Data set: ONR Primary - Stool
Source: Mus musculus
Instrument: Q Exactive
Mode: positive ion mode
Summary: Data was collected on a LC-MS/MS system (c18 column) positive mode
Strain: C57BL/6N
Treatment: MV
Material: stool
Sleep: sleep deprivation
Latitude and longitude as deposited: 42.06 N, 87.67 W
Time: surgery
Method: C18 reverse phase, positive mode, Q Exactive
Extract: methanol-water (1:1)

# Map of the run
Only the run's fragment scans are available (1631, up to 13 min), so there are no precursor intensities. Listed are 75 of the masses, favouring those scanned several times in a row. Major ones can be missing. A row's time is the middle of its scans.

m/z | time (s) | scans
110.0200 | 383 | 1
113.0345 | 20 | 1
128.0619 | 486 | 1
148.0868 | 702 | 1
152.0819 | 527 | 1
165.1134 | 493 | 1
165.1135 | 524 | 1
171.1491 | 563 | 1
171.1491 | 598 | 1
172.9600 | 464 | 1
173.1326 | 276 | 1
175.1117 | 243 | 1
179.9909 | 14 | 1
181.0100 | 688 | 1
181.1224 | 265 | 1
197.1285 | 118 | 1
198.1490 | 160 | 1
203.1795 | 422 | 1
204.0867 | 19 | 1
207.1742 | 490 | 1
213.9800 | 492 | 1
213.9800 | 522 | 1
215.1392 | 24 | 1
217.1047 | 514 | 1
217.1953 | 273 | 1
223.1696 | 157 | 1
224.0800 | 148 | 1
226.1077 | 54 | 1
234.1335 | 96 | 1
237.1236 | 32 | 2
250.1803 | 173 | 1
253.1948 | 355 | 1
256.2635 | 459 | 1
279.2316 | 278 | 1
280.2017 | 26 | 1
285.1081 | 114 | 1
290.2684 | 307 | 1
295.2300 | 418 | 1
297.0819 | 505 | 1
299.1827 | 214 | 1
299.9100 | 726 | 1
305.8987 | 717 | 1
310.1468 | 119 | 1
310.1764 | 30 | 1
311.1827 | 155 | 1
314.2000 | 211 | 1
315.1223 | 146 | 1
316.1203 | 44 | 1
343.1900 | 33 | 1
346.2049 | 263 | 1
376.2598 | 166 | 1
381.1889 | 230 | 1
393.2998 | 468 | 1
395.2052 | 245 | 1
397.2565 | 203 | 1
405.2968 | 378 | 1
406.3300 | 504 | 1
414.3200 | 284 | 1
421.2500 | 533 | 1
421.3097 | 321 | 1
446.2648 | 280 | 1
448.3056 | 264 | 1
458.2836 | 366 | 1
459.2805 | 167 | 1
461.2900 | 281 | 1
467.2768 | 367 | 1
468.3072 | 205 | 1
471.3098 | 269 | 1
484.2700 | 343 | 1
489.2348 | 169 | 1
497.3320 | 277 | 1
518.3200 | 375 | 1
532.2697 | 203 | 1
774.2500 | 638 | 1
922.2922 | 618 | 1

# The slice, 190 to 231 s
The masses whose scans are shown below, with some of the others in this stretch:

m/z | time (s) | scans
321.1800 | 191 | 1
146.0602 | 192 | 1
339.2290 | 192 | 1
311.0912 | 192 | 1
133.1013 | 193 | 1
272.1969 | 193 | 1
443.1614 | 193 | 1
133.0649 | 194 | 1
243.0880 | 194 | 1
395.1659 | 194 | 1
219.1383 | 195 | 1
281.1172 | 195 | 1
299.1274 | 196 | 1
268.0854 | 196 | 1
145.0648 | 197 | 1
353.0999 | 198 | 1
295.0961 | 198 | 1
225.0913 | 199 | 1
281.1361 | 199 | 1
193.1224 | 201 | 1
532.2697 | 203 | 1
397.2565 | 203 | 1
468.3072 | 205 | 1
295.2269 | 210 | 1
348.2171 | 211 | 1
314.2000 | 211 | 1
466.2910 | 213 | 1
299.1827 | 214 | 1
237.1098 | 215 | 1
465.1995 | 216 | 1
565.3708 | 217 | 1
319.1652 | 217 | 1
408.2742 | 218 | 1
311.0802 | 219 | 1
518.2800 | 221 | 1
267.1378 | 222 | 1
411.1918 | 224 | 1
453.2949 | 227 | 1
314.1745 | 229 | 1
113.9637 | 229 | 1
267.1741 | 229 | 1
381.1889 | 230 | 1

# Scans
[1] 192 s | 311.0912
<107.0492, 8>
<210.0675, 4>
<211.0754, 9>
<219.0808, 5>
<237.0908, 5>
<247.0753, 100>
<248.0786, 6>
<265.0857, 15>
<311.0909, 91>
Composition C18H15O5+; not identified further.
Peaks:
  311.0909: precursor
  265.0857: C17H13O3+ (loss of CH2O2)
  247.0753: C17H11O2+ (loss of CH2O2 + H2O)
  237.0908: C16H13O2+ (loss of C2H2O3)
  219.0808: C16H11O+ (loss of C2H4O4)
  211.0754: C14H11O2+ (loss of C4H4O3)
  107.0492: C7H7O+

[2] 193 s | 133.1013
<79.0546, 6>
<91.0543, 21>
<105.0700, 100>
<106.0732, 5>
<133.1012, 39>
Composition C10H13+; not identified further.
Peaks:
  133.1012: precursor
  105.0700: C8H9+ (loss of C2H4)
  91.0543: C7H7+ (loss of C3H6)
  79.0546: C6H7+ (loss of C4H6)

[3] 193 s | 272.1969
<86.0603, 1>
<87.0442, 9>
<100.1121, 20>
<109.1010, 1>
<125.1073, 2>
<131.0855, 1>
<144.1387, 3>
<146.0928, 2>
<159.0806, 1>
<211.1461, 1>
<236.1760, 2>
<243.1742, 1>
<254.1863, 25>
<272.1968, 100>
Best ion formula, uncertain: C13H26N3O3+.
Peaks:
  272.1968: precursor
  254.1863: C13H24N3O2+ (loss of H2O)
  236.1760: C13H22N3O+ (loss of 2 H2O)
  146.0928: C5H12N3O2+ (loss of C8H14O)
  144.1387: C8H18NO+ (loss of C5H8N2O2)
  131.0855: C10H11+
  125.1073: C7H13N2+ (loss of C6H13NO3)
  109.1010: C8H13+ (loss of C5H13N3O3)
  100.1121: C6H14N+ (loss of C7H12N2O3)
  87.0442: C4H7O2+ (loss of C9H19N3O)
  86.0603: C4H8NO+ (loss of C9H18N2O2)

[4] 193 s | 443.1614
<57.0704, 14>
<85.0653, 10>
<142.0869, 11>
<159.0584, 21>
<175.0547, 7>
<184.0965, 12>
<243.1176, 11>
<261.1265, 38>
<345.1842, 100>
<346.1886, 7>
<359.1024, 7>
Likely formula C16H31N2O8PS ([M+H]+, ion C16H32N2O8PS+). Class: Carboxylic acids and derivatives.
Peaks:
  359.1024: C11H24N2O7PS+ (loss of C5H8O)
  345.1842: C16H29N2O4S+ (loss of H3PO4)
  261.1265: C11H21N2O3S+ (loss of C5H11O5P)
  243.1176: C9H24O3PS+
  184.0965: C9H14NO3+
  159.0584: C6H11N2OS+
  142.0869: C7H12NO2+
  85.0653: C5H9O+
  57.0704: C4H9+

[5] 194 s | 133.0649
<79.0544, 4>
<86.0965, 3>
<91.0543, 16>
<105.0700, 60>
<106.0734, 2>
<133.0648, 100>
Composition C9H9O+; not identified further.
Peaks:
  133.0648: precursor
  105.0700: C8H9+ (loss of CO)
  91.0543: C7H7+ (loss of C2H2O)
  79.0544: C6H7+ (loss of C3H2O)

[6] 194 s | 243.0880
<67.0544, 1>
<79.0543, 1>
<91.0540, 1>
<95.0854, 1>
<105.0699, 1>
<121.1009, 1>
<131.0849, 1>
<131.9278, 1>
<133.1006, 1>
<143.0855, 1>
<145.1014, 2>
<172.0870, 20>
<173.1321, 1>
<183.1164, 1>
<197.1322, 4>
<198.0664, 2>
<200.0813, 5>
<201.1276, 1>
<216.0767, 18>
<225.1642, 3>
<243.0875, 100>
[M+H]+ of C12H10N4O2: lumichrome, Cc1cc2nc3[nH]c(=O)[nH]c(=O)c3nc2cc1C.
Structure candidates for C12H10N4O2 [M+H]+, most likely first:
  lumichrome, Cc1cc2nc3[nH]c(=O)[nH]c(=O)c3nc2cc1C: 0.91
  none of these: 0.09
Peaks:
  243.0875: precursor
  216.0767: C11H10N3O2+ (loss of HCN)
  200.0813: C11H10N3O+ (loss of HNCO)
  198.0664: C11H8N3O+ (loss of CH3NO)
  172.0870: C10H10N3+ (loss of C2HNO2)
  131.0849: C10H11+ (loss of C2N4O2)
  105.0699: C8H9+ (loss of C4H2N4O2)
  91.0540: C7H7+ (loss of C5H4N4O2)
  79.0543: C6H7+ (loss of C6H4N4O2)
  67.0544: C5H7+ (loss of C7H4N4O2)

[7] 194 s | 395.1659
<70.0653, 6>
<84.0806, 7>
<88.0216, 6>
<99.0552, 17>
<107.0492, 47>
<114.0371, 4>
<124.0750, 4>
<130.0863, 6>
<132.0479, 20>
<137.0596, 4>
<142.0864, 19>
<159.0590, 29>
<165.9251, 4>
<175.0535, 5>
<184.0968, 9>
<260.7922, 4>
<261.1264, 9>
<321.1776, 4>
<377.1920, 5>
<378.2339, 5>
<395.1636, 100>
Composition C19H27N2O5S+; not identified further.
Peaks:
  395.1636: precursor
  261.1264: C11H21N2O3S+ (loss of C8H6O2)
  184.0968: C9H14NO3+
  159.0590: C6H11N2OS+
  142.0864: C7H12NO2+
  137.0596: C8H9O2+
  132.0479: C5H10NOS+
  130.0863: C6H12NO2+
  124.0750: C7H10NO+
  114.0371: C5H8NS+
  107.0492: C7H7O+
  99.0552: C4H7N2O+
  88.0216: C3H6NS+
  84.0806: C5H10N+
  70.0653: C4H8N+

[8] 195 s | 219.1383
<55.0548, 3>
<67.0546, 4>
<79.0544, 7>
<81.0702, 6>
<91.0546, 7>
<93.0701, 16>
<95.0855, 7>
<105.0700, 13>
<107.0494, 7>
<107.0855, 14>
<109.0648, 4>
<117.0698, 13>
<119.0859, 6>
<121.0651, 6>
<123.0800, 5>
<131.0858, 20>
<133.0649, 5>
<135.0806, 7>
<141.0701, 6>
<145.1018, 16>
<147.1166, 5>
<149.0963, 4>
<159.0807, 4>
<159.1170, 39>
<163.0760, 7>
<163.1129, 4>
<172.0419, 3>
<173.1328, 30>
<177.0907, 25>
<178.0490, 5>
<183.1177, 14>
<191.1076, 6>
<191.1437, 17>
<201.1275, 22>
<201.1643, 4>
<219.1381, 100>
Composition C14H19O2+; not identified further.
Peaks:
  219.1381: precursor
  201.1275: C14H17O+ (loss of H2O)
  191.1437: C13H19O+ (loss of CO)
  191.1076: C12H15O2+ (loss of C2H4)
  183.1177: C14H15+ (loss of 2 H2O)
  177.0907: C11H13O2+ (loss of C3H6)
  173.1328: C13H17+ (loss of CH2O2)
  163.0760: C10H11O2+ (loss of C4H8)
  159.1170: C12H15+ (loss of C2H4O2)
  159.0807: C11H11O+ (loss of C3H8O)
  149.0963: C10H13O+ (loss of C4H6O)
  147.1166: C11H15+ (loss of C3H4O2)
  145.1018: C11H13+ (loss of C3H6O2)
  141.0701: C11H9+
  135.0806: C9H11O+ (loss of C5H8O)
  133.0649: C9H9O+ (loss of C5H10O)
  131.0858: C10H11+ (loss of C4H8O2)
  123.0800: C8H11O+ (loss of C6H8O)
  121.0651: C8H9O+ (loss of C6H10O)
  119.0859: C9H11+ (loss of C5H8O2)
  117.0698: C9H9+ (loss of C5H10O2)
  109.0648: C7H9O+ (loss of C7H10O)
  107.0855: C8H11+ (loss of C6H8O2)
  107.0494: C7H7O+ (loss of C7H12O)
  105.0700: C8H9+ (loss of C6H10O2)
  95.0855: C7H11+ (loss of C7H8O2)
  93.0701: C7H9+ (loss of C7H10O2)
  91.0546: C7H7+ (loss of C7H12O2)
  81.0702: C6H9+ (loss of C8H10O2)
  79.0544: C6H7+ (loss of C8H12O2)
  67.0546: C5H7+ (loss of C9H12O2)
  55.0548: C4H7+ (loss of C10H12O2)

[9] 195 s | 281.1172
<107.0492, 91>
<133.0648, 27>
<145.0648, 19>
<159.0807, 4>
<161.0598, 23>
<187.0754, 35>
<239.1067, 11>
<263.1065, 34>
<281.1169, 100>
Composition C18H17O3+; not identified further.
Peaks:
  281.1169: precursor
  263.1065: C18H15O2+ (loss of H2O)
  239.1067: C16H15O2+ (loss of C2H2O)
  187.0754: C12H11O2+ (loss of C6H6O)
  161.0598: C10H9O2+ (loss of C8H8O)
  159.0807: C11H11O+ (loss of C7H6O2)
  145.0648: C10H9O+ (loss of C8H8O2)
  133.0648: C9H9O+ (loss of C9H8O2)
  107.0492: C7H7O+ (loss of C11H10O2)

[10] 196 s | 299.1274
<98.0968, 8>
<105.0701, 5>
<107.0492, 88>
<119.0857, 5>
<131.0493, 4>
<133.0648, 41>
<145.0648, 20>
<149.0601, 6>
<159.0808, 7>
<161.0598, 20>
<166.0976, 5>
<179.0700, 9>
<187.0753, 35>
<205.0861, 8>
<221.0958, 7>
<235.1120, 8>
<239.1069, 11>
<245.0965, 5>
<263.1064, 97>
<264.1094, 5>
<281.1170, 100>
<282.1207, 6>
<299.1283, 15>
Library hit: Enterolactone; C18H18O4; [M+H]+; O=C1OCC(Cc2cccc(O)c2)C1Cc1cccc(O)c1. Belongs to Lignans, neolignans and related compounds > Furanoid lignans.
Peaks:
  299.1283: precursor
  281.1170: C18H17O3+ (loss of H2O)
  263.1064: C18H15O2+ (loss of 2 H2O)
  239.1069: C16H15O2+ (loss of C2H4O2)
  235.1120: C17H15O+ (loss of CH2O2 + H2O)
  205.0861: C12H13O3+ (loss of C6H6O)
  187.0753: C12H11O2+ (loss of C6H8O2)
  179.0700: C10H11O3+ (loss of C8H8O)
  161.0598: C10H9O2+ (loss of C8H10O2)
  159.0808: C11H11O+ (loss of C7H8O3)
  149.0601: C9H9O2+ (loss of C9H10O2)
  145.0648: C10H9O+ (loss of C8H10O3)
  133.0648: C9H9O+ (loss of C9H10O3)
  107.0492: C7H7O+ (piece *Cc1cccc(O)c1)

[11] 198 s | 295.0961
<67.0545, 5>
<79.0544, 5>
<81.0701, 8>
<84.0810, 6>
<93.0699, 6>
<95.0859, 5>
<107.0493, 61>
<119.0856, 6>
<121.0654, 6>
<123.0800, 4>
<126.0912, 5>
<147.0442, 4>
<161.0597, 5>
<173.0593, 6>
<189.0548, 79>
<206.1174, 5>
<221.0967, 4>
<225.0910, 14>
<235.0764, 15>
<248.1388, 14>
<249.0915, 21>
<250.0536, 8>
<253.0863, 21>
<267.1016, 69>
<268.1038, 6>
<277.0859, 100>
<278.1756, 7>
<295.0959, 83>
Composition C18H15O4+; not identified further.
Peaks:
  295.0959: precursor
  277.0859: C18H13O3+ (loss of H2O)
  267.1016: C17H15O3+ (loss of CO)
  253.0863: C16H13O3+ (loss of C2H2O)
  249.0915: C17H13O2+ (loss of CH2O2)
  235.0764: C16H11O2+ (loss of C2H4O2)
  225.0910: C15H13O2+ (loss of C3H2O2)
  221.0967: C16H13O+ (loss of C2H2O3)
  189.0548: C11H9O3+ (loss of C7H6O)
  173.0593: C11H9O2+ (loss of C7H6O2)
  161.0597: C10H9O2+ (loss of C8H6O2)
  147.0442: C9H7O2+ (loss of C9H8O2)
  121.0654: C8H9O+ (loss of C10H6O3)
  107.0493: C7H7O+ (loss of C11H8O3)
  93.0699: C7H9+
  81.0701: C6H9+
  79.0544: C6H7+
  67.0545: C5H7+

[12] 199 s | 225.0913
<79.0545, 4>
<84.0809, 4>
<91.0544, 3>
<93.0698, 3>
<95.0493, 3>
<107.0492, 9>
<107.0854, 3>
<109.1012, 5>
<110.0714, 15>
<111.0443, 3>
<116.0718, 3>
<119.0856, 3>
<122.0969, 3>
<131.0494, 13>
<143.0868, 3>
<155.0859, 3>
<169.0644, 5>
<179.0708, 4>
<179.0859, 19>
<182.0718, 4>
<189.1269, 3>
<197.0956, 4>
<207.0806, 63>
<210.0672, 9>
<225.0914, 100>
Composition C15H13O2+; not identified further.
Peaks:
  225.0914: precursor
  210.0672: C14H10O2+•
  207.0806: C15H11O+ (loss of H2O)
  197.0956: C14H13O+ (loss of CO)
  179.0859: C14H11+ (loss of CH2O2)
  169.0644: C12H9O+ (loss of C3H4O)
  155.0859: C12H11+ (loss of C3H2O2)
  131.0494: C9H7O+ (loss of C6H6O)
  111.0443: C6H7O2+ (loss of C9H6)
  107.0492: C7H7O+ (loss of C8H6O)
  95.0493: C6H7O+ (loss of C9H6O)
  93.0698: C7H9+ (loss of C8H4O2)
  91.0544: C7H7+ (loss of C8H6O2)
  79.0545: C6H7+ (loss of C9H6O2)

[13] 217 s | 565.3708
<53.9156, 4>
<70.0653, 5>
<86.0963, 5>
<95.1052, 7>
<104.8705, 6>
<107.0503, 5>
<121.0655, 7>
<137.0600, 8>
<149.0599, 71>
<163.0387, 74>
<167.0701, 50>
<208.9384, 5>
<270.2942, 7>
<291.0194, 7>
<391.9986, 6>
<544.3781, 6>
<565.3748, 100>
By mass alone: 137.0600 C8H9O2+, 121.0655 C8H9O+, 86.0963 C5H12N+, 70.0653 C4H8N+.

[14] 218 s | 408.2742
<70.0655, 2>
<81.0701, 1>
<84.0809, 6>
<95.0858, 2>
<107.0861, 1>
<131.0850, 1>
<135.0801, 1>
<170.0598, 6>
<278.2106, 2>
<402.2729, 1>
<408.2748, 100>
Best ion formula, uncertain: C23H38NO5+.
Peaks:
  408.2748: precursor
  278.2106: C17H28NO2+ (loss of C6H10O3)
  170.0598: C11H8NO+
  135.0801: C9H11O+
  131.0850: C10H11+
  107.0861: C8H11+
  95.0858: C7H11+
  84.0809: C5H10N+
  81.0701: C6H9+
  70.0655: C4H8N+

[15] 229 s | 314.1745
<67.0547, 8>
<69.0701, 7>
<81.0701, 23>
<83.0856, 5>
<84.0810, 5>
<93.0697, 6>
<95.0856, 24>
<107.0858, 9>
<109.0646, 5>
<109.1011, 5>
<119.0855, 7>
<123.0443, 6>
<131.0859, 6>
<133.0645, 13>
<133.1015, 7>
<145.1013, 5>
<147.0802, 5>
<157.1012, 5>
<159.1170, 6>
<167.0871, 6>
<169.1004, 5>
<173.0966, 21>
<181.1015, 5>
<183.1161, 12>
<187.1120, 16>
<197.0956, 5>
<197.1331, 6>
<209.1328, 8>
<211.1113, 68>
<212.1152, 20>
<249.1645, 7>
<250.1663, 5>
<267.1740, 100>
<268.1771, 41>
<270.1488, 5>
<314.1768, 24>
By mass alone: 159.1170 C12H15+, 157.1012 C12H13+, 133.1015 C10H13+, 131.0859 C10H11+, 123.0443 C7H7O2+, 119.0855 C9H11+, 109.1011 C8H13+, 107.0858 C8H11+, 95.0856 C7H11+, 93.0697 C7H9+, 83.0856 C6H11+, 81.0701 C6H9+, 69.0701 C5H9+, 67.0547 C5H7+.

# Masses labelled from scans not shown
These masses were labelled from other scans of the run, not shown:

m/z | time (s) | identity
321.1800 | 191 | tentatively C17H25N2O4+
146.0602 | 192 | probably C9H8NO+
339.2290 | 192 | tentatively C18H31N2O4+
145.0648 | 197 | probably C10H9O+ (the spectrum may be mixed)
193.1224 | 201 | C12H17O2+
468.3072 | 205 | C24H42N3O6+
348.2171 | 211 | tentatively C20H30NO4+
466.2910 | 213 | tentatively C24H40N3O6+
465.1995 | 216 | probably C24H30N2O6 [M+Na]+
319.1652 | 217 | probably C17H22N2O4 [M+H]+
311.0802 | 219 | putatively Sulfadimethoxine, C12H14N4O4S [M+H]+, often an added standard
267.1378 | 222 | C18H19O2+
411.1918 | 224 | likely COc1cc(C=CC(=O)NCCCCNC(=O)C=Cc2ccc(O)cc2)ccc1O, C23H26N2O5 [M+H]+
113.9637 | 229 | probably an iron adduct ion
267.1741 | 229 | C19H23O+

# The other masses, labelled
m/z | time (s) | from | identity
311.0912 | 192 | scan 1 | C18H15O5+
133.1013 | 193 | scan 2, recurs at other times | C10H13+ (perhaps background, or a peak's tail)
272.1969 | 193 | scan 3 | tentatively C13H26N3O3+
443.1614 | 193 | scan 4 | probably C16H31N2O8PS [M+H]+
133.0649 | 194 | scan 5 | C9H9O+
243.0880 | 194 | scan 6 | lumichrome, C12H10N4O2 [M+H]+
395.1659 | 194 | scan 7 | C19H27N2O5S+
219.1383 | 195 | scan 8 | C14H19O2+
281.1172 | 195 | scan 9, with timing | probably [M+H-H2O]+ of the molecule that gives 299.1274 (putatively Enterolactone)
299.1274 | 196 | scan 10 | putatively Enterolactone, C18H18O4 [M+H]+
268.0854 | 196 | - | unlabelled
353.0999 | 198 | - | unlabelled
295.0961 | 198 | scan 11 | C18H15O4+
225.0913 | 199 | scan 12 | C15H13O2+
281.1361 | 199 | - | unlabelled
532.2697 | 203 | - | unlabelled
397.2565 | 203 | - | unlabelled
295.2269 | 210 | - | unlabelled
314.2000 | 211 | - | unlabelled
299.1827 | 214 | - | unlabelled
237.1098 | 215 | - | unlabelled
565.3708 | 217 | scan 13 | unlabelled
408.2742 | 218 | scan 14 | tentatively C23H38NO5+
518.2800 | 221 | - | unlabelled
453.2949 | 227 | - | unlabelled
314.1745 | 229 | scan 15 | unlabelled
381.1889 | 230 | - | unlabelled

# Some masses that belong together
- At 196 s, 2 masses probably come from one molecule, putatively Enterolactone (C18H18O4): 299.1274 [M+H]+ and 281.1172 [M+H-H2O]+.